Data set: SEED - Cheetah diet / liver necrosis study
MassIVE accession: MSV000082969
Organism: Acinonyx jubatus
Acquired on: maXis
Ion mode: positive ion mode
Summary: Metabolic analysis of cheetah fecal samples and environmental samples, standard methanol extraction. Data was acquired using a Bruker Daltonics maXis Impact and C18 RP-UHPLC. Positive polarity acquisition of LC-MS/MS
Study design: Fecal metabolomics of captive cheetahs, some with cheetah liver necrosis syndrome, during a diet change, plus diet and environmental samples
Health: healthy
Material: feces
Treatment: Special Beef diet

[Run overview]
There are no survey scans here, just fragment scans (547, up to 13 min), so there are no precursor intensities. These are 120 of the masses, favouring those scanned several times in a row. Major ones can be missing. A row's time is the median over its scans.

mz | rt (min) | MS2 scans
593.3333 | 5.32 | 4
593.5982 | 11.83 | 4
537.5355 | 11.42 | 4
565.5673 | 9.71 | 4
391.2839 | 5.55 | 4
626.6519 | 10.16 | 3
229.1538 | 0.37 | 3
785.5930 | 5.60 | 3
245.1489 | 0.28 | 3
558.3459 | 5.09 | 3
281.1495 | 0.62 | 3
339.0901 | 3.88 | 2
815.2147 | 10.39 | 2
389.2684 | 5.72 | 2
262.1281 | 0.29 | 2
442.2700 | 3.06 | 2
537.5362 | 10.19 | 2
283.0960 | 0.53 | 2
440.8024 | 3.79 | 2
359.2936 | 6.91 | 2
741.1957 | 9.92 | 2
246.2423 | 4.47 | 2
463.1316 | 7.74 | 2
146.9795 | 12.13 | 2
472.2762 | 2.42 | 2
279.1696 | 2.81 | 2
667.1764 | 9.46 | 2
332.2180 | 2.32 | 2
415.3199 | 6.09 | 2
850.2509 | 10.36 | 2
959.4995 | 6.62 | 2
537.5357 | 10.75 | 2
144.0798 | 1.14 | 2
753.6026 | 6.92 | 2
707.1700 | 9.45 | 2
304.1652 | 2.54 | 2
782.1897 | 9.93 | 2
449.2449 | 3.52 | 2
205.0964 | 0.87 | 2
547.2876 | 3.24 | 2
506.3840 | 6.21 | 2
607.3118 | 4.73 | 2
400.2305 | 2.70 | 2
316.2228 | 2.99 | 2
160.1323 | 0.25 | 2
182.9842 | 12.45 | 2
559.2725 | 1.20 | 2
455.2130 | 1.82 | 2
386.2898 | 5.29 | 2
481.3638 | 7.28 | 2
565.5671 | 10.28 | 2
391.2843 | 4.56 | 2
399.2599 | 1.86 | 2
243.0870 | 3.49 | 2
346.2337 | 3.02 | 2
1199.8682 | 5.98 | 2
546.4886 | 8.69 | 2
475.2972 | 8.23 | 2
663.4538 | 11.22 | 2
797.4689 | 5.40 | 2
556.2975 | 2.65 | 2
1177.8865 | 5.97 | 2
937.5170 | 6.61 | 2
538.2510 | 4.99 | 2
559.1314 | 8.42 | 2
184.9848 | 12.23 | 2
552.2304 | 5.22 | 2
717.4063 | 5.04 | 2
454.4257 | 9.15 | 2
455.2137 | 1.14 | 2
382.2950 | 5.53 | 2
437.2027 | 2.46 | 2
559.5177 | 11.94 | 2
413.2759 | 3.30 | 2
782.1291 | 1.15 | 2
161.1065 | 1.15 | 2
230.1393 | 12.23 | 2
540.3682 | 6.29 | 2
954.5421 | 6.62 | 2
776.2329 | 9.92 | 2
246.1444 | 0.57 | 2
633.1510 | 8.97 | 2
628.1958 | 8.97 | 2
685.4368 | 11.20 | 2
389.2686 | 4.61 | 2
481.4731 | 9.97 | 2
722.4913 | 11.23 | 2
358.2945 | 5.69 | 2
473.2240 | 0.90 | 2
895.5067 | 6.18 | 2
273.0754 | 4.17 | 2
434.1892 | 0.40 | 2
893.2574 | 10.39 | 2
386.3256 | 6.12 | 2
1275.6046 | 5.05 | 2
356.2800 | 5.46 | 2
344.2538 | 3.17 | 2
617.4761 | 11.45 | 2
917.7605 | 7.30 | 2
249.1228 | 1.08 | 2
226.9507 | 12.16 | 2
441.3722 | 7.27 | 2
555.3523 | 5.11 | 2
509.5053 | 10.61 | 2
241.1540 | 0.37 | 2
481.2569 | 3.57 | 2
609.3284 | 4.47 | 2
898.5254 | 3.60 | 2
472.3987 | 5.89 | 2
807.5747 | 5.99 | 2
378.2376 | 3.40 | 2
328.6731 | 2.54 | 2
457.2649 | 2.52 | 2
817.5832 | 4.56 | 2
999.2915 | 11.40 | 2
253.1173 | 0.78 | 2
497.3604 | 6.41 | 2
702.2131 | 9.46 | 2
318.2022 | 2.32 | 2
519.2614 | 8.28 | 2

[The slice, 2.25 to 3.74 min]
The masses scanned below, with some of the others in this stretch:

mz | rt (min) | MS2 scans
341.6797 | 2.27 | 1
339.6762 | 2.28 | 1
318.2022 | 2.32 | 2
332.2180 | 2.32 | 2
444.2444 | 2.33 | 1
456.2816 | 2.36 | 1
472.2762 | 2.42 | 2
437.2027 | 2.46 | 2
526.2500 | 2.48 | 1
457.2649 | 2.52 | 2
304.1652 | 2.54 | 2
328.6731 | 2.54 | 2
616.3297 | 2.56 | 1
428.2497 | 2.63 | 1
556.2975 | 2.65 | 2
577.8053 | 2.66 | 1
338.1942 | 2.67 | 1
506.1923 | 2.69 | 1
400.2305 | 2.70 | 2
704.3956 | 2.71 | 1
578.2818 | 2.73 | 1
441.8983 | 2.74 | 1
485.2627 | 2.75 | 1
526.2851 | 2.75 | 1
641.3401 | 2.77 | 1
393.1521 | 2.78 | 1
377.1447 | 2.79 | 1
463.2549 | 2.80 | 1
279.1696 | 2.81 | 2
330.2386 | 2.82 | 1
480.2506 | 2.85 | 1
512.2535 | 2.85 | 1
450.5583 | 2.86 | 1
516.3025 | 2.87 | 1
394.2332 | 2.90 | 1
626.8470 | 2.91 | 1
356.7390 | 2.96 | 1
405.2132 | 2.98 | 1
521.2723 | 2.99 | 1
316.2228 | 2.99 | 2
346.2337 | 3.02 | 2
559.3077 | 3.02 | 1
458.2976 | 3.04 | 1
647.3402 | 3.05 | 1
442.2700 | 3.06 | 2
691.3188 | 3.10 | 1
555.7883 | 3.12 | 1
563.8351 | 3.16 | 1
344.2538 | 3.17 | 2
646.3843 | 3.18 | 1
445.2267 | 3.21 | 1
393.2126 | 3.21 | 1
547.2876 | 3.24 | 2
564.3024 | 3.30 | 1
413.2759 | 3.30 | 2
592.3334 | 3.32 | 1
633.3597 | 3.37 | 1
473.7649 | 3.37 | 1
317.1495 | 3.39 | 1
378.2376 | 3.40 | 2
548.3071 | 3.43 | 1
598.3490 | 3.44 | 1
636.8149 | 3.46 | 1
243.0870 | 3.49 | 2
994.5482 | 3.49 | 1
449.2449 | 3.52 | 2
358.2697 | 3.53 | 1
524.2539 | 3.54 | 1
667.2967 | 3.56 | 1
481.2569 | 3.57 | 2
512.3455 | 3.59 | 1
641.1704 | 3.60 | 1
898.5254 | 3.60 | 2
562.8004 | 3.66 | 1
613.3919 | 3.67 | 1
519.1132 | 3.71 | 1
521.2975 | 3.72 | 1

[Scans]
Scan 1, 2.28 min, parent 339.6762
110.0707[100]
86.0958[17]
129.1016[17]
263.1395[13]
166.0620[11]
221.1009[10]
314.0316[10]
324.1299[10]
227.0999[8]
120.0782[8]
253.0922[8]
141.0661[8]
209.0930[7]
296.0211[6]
By mass alone: 86.0958 C5H12N+.

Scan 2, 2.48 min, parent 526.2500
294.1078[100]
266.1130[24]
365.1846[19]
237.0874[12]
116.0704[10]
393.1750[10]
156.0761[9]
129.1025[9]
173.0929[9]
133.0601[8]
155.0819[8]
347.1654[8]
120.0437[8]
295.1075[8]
By mass alone: 129.1025 C6H13N2O+, 116.0704 C5H10NO2+.

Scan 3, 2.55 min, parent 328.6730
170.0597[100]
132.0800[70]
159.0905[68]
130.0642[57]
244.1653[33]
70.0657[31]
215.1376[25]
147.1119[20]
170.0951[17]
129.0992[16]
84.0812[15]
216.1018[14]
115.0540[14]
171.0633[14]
By mass alone: 115.0540 C9H7+, 84.0812 C5H10N+, 70.0657 C4H8N+.

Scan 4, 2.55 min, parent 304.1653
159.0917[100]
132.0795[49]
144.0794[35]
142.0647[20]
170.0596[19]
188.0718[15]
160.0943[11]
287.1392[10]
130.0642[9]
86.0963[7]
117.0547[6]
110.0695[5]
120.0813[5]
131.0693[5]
[M+H]+ of C16H21N3O3; probably tryptophylvaline, CC(C)C(NC(=O)C(N)Cc1c[nH]c2ccccc12)C(=O)O or a near isomer. Estimated probability 0.71. Class: Carboxylic acids and derivatives.
Annotated peaks: m/z 86.0963 C5H12N+; m/z 117.0547 C5H9O3+ loss of C11H13N3; m/z 130.0642 C9H8N+ loss of C7H14N2O3; m/z 131.0693 C6H11O3+ loss of C10H11N3; m/z 132.0795 C9H10N+ loss of C7H12N2O3; m/z 142.0647 C10H8N+ loss of C6H14N2O3; m/z 144.0794 C10H10N+ loss of C6H12N2O3; m/z 159.0917 C10H11N2+ loss of C6H11NO3; m/z 170.0596 C11H8NO+ loss of C5H14N2O2; m/z 287.1392 C16H19N2O3+ loss of NH3

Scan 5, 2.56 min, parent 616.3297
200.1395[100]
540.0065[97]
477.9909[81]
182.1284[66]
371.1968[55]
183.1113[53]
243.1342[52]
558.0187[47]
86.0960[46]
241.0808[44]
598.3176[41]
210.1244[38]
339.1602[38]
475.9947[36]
Ion C26H46N7O10+, likely [M+H]+ of C26H45N7O10; structure open. Estimated probability 0.86.
Annotated peaks: m/z 86.0960 C5H12N+; m/z 182.1284 C9H16N3O+; m/z 183.1113 C9H15N2O2+; m/z 210.1244 C12H18O3+•; m/z 339.1602 C10H23N6O7+; m/z 598.3176 C26H44N7O9+ loss of H2O
Structure candidates for C26H45N7O10 [M+H]+, most likely first: CC(C)CC(NC(=O)C(CCC(=O)O)NC(=O)C(CCC(N)=O)NC(=O)C(NC(=O)C(N)CCC(N)=O)C(C)C)C(=O)O (in silico), p=0.14; CCC(C)C(NC(=O)C(CCC(=O)O)NC(=O)C(CCC(N)=O)NC(=O)C(NC(=O)C(N)CCC(N)=O)C(C)C)C(=O)O (in silico), p=0.04; other, p=0.82

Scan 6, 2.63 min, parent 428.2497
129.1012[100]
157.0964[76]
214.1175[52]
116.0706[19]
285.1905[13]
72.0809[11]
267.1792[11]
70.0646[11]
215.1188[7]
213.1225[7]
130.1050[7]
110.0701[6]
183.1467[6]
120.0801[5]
[M+H]+ of C19H33N5O6; a weak lead is CC(C)C(NC(=O)CN)C(=O)NCC(=O)NC(C(=O)N1CCCC1C(=O)O)C(C)C or something close to it. Estimated probability 0.60. Class: Polypeptides.
Annotated peaks: m/z 70.0646 C4H8N+; m/z 72.0809 C4H10N+; m/z 110.0701 C5H8N3+; m/z 116.0706 C5H10NO2+; m/z 120.0801 C8H10N+; m/z 129.1012 C6H13N2O+; m/z 157.0964 C7H13N2O2+; m/z 213.1225 C10H17N2O3+; m/z 214.1175 C9H16N3O3+; m/z 285.1905 C13H25N4O3+ loss of C6H9NO3

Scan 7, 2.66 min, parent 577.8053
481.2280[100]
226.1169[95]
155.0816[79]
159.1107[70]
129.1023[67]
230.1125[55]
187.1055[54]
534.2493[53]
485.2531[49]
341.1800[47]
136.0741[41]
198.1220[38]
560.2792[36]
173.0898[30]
By mass alone: 129.1023 C6H13N2O+.

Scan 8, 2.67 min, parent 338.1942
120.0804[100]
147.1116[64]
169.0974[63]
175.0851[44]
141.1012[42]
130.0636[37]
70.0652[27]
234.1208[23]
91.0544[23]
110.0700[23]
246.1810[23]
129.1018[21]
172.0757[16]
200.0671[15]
Ion formula probably C16H29NNaO5+. Another ion of the same compound would help confirm this. Estimated probability 0.71.
Annotated peaks: m/z 70.0652 C4H8N+; m/z 91.0544 C7H7+; m/z 120.0804 C8H10N+; m/z 130.0636 C9H8N+; m/z 172.0757 C11H10NO+; m/z 200.0671 C9H12O5+•; m/z 246.1810 C14H25NNaO+ loss of C2H4O4

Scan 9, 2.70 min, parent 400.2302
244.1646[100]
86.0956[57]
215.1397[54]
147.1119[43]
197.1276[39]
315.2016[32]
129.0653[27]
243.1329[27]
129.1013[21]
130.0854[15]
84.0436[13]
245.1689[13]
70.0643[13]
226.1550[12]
By mass alone: 147.1119 C6H15N2O2+, 86.0956 C5H12N+, 84.0436 C4H6NO+, 70.0643 C4H8N+.

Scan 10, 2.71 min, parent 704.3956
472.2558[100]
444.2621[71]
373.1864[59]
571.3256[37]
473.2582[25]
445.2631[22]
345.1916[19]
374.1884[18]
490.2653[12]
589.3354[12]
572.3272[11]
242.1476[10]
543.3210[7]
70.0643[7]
By mass alone: 70.0643 C4H8N+.

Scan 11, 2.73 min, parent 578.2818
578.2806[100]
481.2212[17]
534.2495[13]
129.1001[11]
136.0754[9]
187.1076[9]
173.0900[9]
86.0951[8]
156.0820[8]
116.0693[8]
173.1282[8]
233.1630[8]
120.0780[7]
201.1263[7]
Ion C25H41N5NaO9+, likely [M+Na]+ of C25H41N5O9; structure open. Another ion of the same compound would help confirm this. Estimated probability 0.72.
Annotated peaks: m/z 86.0951 C5H12N+; m/z 116.0693 C5H10NO2+; m/z 120.0780 C6H11NNa+; m/z 136.0754 C8H10NO+; m/z 201.1263 C14H17O+; m/z 233.1630 C14H21N2O+; m/z 481.2212 C20H34N4NaO8+ loss of C5H7NO; m/z 578.2806 C25H41N5NaO9+ precursor

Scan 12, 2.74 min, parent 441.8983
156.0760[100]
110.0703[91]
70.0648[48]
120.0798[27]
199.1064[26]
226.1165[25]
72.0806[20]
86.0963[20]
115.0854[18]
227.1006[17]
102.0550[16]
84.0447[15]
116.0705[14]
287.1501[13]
By mass alone: 120.0798 C8H10N+, 116.0705 C5H10NO2+, 115.0854 C5H11N2O+, 110.0703 C5H8N3+, 102.0550 C4H8NO2+, 86.0963 C5H12N+, 84.0447 C4H6NO+, 72.0806 C4H10N+, 70.0648 C4H8N+.

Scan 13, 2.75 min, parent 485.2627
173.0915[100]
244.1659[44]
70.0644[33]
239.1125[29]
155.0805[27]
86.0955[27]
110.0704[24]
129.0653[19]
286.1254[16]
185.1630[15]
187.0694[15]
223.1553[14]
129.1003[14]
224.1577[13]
Ion formula probably C27H37N2O6+. Estimated probability 0.59.
Annotated peaks: m/z 70.0644 C4H8N+; m/z 86.0955 C5H12N+; m/z 129.0653 C5H9N2O2+; m/z 155.0805 C7H11N2O2+; m/z 173.0915 C7H13N2O3+; m/z 185.1630 C10H21N2O+; m/z 187.0694 C7H11N2O4+; m/z 223.1553 C13H21NO2+•; m/z 239.1125 C12H17NO4+•; m/z 286.1254 C13H20NO6+ loss of C14H17N
Structure candidates for C27H36N2O6 [M+H]+, most likely first: CCOc1cc(CC(=O)NC(CC(C)C)c2ccccc2NCCCCC(=O)O)ccc1C(=O)O, p=0.40; other, p=0.60

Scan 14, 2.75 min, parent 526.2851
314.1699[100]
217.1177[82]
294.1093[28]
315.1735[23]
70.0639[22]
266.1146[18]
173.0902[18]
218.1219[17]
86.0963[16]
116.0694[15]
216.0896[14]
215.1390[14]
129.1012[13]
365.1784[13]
Ion formula probably C24H40N5O8+. Another ion of the same compound would help confirm this. Estimated probability 0.76.
Annotated peaks: m/z 70.0639 C4H8N+; m/z 86.0963 C5H12N+; m/z 116.0694 C5H10NO2+; m/z 129.1012 C6H13N2O+; m/z 215.1390 C10H19N2O3+; m/z 216.0896 C12H12N2O2+•; m/z 217.1177 C9H17N2O4+; m/z 294.1093 C15H18O6+•; m/z 314.1699 C14H24N3O5+; m/z 365.1784 C17H25N4O5+ loss of C7H15NO3

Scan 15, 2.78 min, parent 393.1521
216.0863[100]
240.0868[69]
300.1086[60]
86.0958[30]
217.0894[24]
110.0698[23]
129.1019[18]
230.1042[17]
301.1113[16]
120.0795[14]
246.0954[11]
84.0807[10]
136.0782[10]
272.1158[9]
Tentatively COC(=O)NC(C(=O)OC)C(O)Cc1c(C)nc2n(C)c3nc[nH]c3c(=O)n12 (C16H20N6O6, [M+H]+). Estimated probability 0.59.
Annotated peaks: m/z 84.0807 C5H10N+; m/z 86.0958 C5H12N+; m/z 110.0698 C5H8N3+; m/z 120.0795 C8H10N+; m/z 129.1019 C6H13N2O+; m/z 230.1042 C13H14N2O2+•; m/z 246.0954 C10H16NO6+ loss of C6H5N5; m/z 300.1086 C14H14N5O3+ loss of C2H7NO3
Structure candidates for C16H20N6O6 [M+H]+, most likely first: COC(=O)NC(C(=O)OC)C(O)Cc1c(C)nc2n(C)c3nc[nH]c3c(=O)n12, p=0.59; COC(=O)NC(CC(O)c1c(C)nc2n(C)c3nc[nH]c3c(=O)n12)C(=O)OC (in silico), p=0.03; other, p=0.38

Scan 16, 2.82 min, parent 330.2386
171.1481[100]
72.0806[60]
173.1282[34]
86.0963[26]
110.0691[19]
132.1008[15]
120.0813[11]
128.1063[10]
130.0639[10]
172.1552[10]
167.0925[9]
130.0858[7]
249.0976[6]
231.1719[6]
Ion C16H32N3O4+, likely [M+H]+ of C16H31N3O4; structure open. This scan alone may not settle the call. Estimated probability 0.83.
Annotated peaks: m/z 72.0806 C4H10N+; m/z 86.0963 C5H12N+; m/z 128.1063 C7H14NO+; m/z 130.0639 C9H8N+; m/z 130.0858 C6H12NO2+; m/z 132.1008 C6H14NO2+ loss of C10H18N2O2; m/z 171.1481 C9H19N2O+ loss of C7H13NO3; m/z 173.1282 C8H17N2O2+ loss of C8H15NO2
Structure candidates for C16H31N3O4 [M+H]+, most likely first: Leu-Val-Val, CC(C)CC(N)C(=O)NC(C(=O)NC(C(=O)O)C(C)C)C(C)C, p=0.09; Ile-Val-Val, CCC(C)C(N)C(=O)NC(C(=O)NC(C(=O)O)C(C)C)C(C)C, p=0.04; Val-Ile-Val, CCC(C)C(NC(=O)C(N)C(C)C)C(=O)NC(C(=O)O)C(C)C, p=0.04; Val-Leu-Val, CC(C)CC(NC(=O)C(N)C(C)C)C(=O)NC(C(=O)O)C(C)C, p=0.03; other, p=0.80

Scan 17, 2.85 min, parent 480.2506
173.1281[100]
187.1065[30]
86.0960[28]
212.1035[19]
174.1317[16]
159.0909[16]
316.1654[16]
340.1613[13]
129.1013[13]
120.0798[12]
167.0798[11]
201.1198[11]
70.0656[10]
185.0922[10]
By mass alone: 159.0909 C10H11N2+, 120.0798 C8H10N+, 86.0960 C5H12N+, 70.0656 C4H8N+.

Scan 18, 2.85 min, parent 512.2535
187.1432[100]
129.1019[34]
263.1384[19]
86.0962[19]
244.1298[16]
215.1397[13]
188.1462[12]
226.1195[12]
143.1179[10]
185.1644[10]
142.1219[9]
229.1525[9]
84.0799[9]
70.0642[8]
By mass alone: 143.1179 C7H15N2O+, 129.1019 C6H13N2O+, 86.0962 C5H12N+, 84.0799 C5H10N+, 70.0642 C4H8N+. Formula candidates: C31H34N3O4+ 0.09.

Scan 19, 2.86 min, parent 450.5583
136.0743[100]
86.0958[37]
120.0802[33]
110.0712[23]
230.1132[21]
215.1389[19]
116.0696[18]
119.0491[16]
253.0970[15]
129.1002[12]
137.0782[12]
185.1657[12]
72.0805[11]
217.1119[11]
By mass alone: 120.0802 C8H10N+, 116.0696 C5H10NO2+, 86.0958 C5H12N+, 72.0805 C4H10N+.

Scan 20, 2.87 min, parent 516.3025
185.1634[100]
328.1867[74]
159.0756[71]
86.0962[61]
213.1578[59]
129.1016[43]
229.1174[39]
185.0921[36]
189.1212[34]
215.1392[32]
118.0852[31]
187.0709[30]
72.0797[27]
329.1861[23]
By mass alone: 118.0852 C5H12NO2+, 86.0962 C5H12N+, 72.0797 C4H10N+.

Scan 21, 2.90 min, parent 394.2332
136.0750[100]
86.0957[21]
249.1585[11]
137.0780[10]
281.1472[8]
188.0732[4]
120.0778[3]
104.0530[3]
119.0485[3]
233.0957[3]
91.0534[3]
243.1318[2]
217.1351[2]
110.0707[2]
[M+H]+ of C20H31N3O5; a weak lead is Ile-Tyr-Val, CCC(C)C(N)C(=O)NC(Cc1ccc(O)cc1)C(=O)NC(C(=O)O)C(C)C or something close to it. Estimated probability 0.52.
Annotated peaks: m/z 86.0957 C5H12N+; m/z 136.0750 C8H10NO+; m/z 249.1585 C14H21N2O2+ loss of C6H11NO3; m/z 281.1472 C14H21N2O4+ loss of C6H11NO
Structure candidates for C20H31N3O5 [M+H]+, most likely first: Ile-Tyr-Val, CCC(C)C(N)C(=O)NC(Cc1ccc(O)cc1)C(=O)NC(C(=O)O)C(C)C, p=0.28; Tyr-Ile-Val, CCC(C)C(NC(=O)C(N)Cc1ccc(O)cc1)C(=O)NC(C(=O)O)C(C)C, p=0.05; Leu-Tyr-Val, CC(C)CC(N)C(=O)NC(Cc1ccc(O)cc1)C(=O)NC(C(=O)O)C(C)C, p=0.05; Tyr-Leu-Val, CC(C)CC(NC(=O)C(N)Cc1ccc(O)cc1)C(=O)NC(C(=O)O)C(C)C, p=0.04; other, p=0.58

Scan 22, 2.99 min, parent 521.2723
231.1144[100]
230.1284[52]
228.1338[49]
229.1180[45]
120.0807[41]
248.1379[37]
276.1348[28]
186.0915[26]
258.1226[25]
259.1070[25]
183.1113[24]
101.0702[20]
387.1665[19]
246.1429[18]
By mass alone: 120.0807 C8H10N+, 101.0702 C4H9N2O+.

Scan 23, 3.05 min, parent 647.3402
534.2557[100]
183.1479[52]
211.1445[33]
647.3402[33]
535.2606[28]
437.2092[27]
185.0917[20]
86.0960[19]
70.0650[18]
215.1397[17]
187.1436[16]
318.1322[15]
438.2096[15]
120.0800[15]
By mass alone: 120.0800 C8H10N+, 86.0960 C5H12N+, 70.0650 C4H8N+.

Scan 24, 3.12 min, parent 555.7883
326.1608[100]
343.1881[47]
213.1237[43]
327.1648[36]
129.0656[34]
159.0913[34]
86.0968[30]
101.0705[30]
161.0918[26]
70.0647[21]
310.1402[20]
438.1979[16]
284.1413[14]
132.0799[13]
By mass alone: 132.0799 C9H10N+, 101.0705 C4H9N2O+, 86.0968 C5H12N+, 70.0647 C4H8N+.

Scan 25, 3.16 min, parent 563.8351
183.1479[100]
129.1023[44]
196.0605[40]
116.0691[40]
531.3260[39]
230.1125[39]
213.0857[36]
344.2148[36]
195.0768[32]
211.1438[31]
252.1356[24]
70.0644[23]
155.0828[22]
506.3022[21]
By mass alone: 129.1023 C6H13N2O+, 116.0691 C5H10NO2+, 70.0644 C4H8N+.

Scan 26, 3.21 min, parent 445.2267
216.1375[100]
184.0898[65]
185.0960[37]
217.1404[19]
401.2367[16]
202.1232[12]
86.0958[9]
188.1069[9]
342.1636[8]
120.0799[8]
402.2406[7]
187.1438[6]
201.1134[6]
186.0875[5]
Precursor loses CO2 to 401.2367. By mass alone: 120.0799 C8H10N+, 86.0958 C5H12N+. Formula candidates: C23H33N4O3S+ 0.35.

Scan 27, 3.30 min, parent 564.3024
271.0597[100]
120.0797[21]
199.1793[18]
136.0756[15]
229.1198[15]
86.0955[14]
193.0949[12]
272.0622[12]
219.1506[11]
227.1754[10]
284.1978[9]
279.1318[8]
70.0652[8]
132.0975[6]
By mass alone: 136.0756 C8H10NO+, 120.0797 C8H10N+, 86.0955 C5H12N+, 70.0652 C4H8N+.

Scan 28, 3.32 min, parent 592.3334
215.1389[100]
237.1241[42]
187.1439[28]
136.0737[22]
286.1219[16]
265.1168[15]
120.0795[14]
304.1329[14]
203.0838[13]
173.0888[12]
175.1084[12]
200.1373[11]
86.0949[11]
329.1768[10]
Ion C29H46N5O8+, likely [M+H]+ of C29H45N5O8; structure open. Estimated probability 0.92. Class: Polypeptides. This scan alone may not settle the call.
Annotated peaks: m/z 86.0949 C5H12N+; m/z 120.0795 C8H10N+; m/z 136.0737 C6H8N4+•; m/z 175.1084 C10H13N3+•; m/z 187.1439 C9H19N2O2+; m/z 200.1373 C9H18N3O2+; m/z 203.0838 C16H11+; m/z 215.1389 C10H19N2O3+; m/z 237.1241 C15H15N3+•; m/z 265.1168 C13H17N2O4+; m/z 304.1329 C20H18NO2+

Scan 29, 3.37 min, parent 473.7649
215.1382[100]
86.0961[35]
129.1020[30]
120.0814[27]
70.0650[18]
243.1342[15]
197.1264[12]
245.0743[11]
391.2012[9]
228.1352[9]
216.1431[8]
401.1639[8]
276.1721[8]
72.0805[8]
By mass alone: 129.1020 C6H13N2O+, 86.0961 C5H12N+, 72.0805 C4H10N+, 70.0650 C4H8N+.

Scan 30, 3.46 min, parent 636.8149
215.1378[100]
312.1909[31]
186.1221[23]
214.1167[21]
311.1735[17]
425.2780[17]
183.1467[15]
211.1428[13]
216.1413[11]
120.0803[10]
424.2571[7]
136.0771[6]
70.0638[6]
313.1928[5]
By mass alone: 120.0803 C8H10N+, 70.0638 C4H8N+.

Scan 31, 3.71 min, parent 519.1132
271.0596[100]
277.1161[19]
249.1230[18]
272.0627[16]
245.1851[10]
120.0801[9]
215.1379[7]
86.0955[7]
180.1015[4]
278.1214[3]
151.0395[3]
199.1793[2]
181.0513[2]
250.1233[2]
Composition C24H23O13+; not identified further. This scan alone may not settle the call. Estimated probability 0.93.
Annotated peaks: m/z 271.0596 C15H11O5+
Structure candidates, most likely first: Pelargonidin 3-O-(6-O-malonyl-glucoside), O=C(O)CC(=O)OCC1OC(Oc2cc3c(O)cc(O)cc3[o+]c2-c2ccc(O)cc2)C(O)C(O)C1O as [M]+, p=0.08; O=C(O)CC(=O)OCC1OC(Oc2cc(O)c3c(=O)cc(-c4ccc(O)cc4)oc3c2)C(O)C(O)C1O as [M+H]+, p=0.03; other, p=0.89

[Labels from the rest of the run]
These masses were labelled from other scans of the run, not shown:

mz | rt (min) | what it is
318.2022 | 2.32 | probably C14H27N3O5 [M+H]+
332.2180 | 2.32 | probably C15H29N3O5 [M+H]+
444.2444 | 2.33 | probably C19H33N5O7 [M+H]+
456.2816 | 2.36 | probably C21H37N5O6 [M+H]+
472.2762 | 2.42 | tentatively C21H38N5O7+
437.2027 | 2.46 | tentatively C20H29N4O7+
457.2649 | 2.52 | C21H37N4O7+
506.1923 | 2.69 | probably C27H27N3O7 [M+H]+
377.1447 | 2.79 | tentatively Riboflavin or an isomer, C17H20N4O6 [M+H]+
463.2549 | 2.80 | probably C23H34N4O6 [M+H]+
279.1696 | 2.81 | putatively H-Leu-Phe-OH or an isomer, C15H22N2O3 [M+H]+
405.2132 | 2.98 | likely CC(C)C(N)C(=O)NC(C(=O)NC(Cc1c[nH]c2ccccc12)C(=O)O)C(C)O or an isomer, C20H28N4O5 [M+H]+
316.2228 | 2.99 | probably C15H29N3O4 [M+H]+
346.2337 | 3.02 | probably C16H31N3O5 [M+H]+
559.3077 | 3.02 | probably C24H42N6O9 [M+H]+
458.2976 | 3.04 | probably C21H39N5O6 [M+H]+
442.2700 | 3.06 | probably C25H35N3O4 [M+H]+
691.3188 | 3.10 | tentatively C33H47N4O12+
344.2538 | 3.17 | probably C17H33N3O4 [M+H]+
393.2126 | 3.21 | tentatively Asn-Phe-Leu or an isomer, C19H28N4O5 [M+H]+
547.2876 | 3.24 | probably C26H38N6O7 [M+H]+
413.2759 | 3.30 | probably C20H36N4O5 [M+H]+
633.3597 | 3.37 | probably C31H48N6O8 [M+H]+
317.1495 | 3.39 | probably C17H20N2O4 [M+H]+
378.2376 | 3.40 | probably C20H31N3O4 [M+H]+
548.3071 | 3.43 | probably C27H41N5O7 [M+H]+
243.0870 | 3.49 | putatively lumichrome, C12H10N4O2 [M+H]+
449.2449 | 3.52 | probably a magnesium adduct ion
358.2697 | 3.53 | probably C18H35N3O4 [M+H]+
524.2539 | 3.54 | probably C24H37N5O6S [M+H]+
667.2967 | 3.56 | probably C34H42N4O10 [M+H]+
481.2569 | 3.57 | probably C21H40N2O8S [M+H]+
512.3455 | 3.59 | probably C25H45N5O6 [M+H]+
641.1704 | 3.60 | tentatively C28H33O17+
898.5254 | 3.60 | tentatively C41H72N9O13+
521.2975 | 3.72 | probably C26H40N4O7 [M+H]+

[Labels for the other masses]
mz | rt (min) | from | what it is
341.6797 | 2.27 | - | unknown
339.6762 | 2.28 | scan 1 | unknown
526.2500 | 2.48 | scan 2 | unknown
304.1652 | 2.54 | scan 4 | likely tryptophylvaline or an isomer, C16H21N3O3 [M+H]+
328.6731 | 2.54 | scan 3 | unknown
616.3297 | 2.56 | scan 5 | probably C26H45N7O10 [M+H]+
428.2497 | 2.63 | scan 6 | tentatively CC(C)C(NC(=O)CN)C(=O)NCC(=O)NC(C(=O)N1CCCC1C(=O)O)C(C)C or an isomer, C19H33N5O6 [M+H]+
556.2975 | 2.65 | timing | probably [M+H]+ of the molecule that gives 578.2818 (C25H41N5O9)
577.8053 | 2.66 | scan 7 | unknown
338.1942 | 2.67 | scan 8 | tentatively C16H29NNaO5+
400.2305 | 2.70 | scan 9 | unknown
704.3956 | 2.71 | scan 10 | unknown
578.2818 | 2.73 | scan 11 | probably C25H41N5O9 [M+Na]+
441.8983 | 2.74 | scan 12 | unknown
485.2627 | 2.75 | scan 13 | tentatively C27H37N2O6+
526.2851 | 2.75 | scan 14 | tentatively C24H40N5O8+
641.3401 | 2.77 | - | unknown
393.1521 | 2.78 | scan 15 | tentatively COC(=O)NC(C(=O)OC)C(O)Cc1c(C)nc2n(C)c3nc[nH]c3c(=O)n12, C16H20N6O6 [M+H]+
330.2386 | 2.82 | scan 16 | probably C16H31N3O4 [M+H]+
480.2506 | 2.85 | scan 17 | unknown
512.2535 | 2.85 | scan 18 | unknown
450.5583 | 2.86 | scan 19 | unknown
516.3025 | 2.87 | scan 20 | unknown
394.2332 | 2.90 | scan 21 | tentatively Ile-Tyr-Val or an isomer, C20H31N3O5 [M+H]+
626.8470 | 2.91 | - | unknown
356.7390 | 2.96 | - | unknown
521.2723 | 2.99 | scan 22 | unknown
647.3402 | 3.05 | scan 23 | unknown
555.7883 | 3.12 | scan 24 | unknown
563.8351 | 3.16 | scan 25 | unknown
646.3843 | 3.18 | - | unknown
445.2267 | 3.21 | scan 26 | unknown
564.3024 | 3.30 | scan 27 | unknown
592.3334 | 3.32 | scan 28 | probably C29H45N5O8 [M+H]+
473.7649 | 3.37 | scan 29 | unknown
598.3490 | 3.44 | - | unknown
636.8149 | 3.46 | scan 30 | unknown
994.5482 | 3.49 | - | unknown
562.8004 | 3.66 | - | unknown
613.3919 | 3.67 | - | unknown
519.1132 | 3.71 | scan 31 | probably C24H23O13+

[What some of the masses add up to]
- At 2.73 min, 2 masses probably come from one molecule, C25H41N5O9: 578.2818 [M+Na]+ and 556.2975 [M+H]+.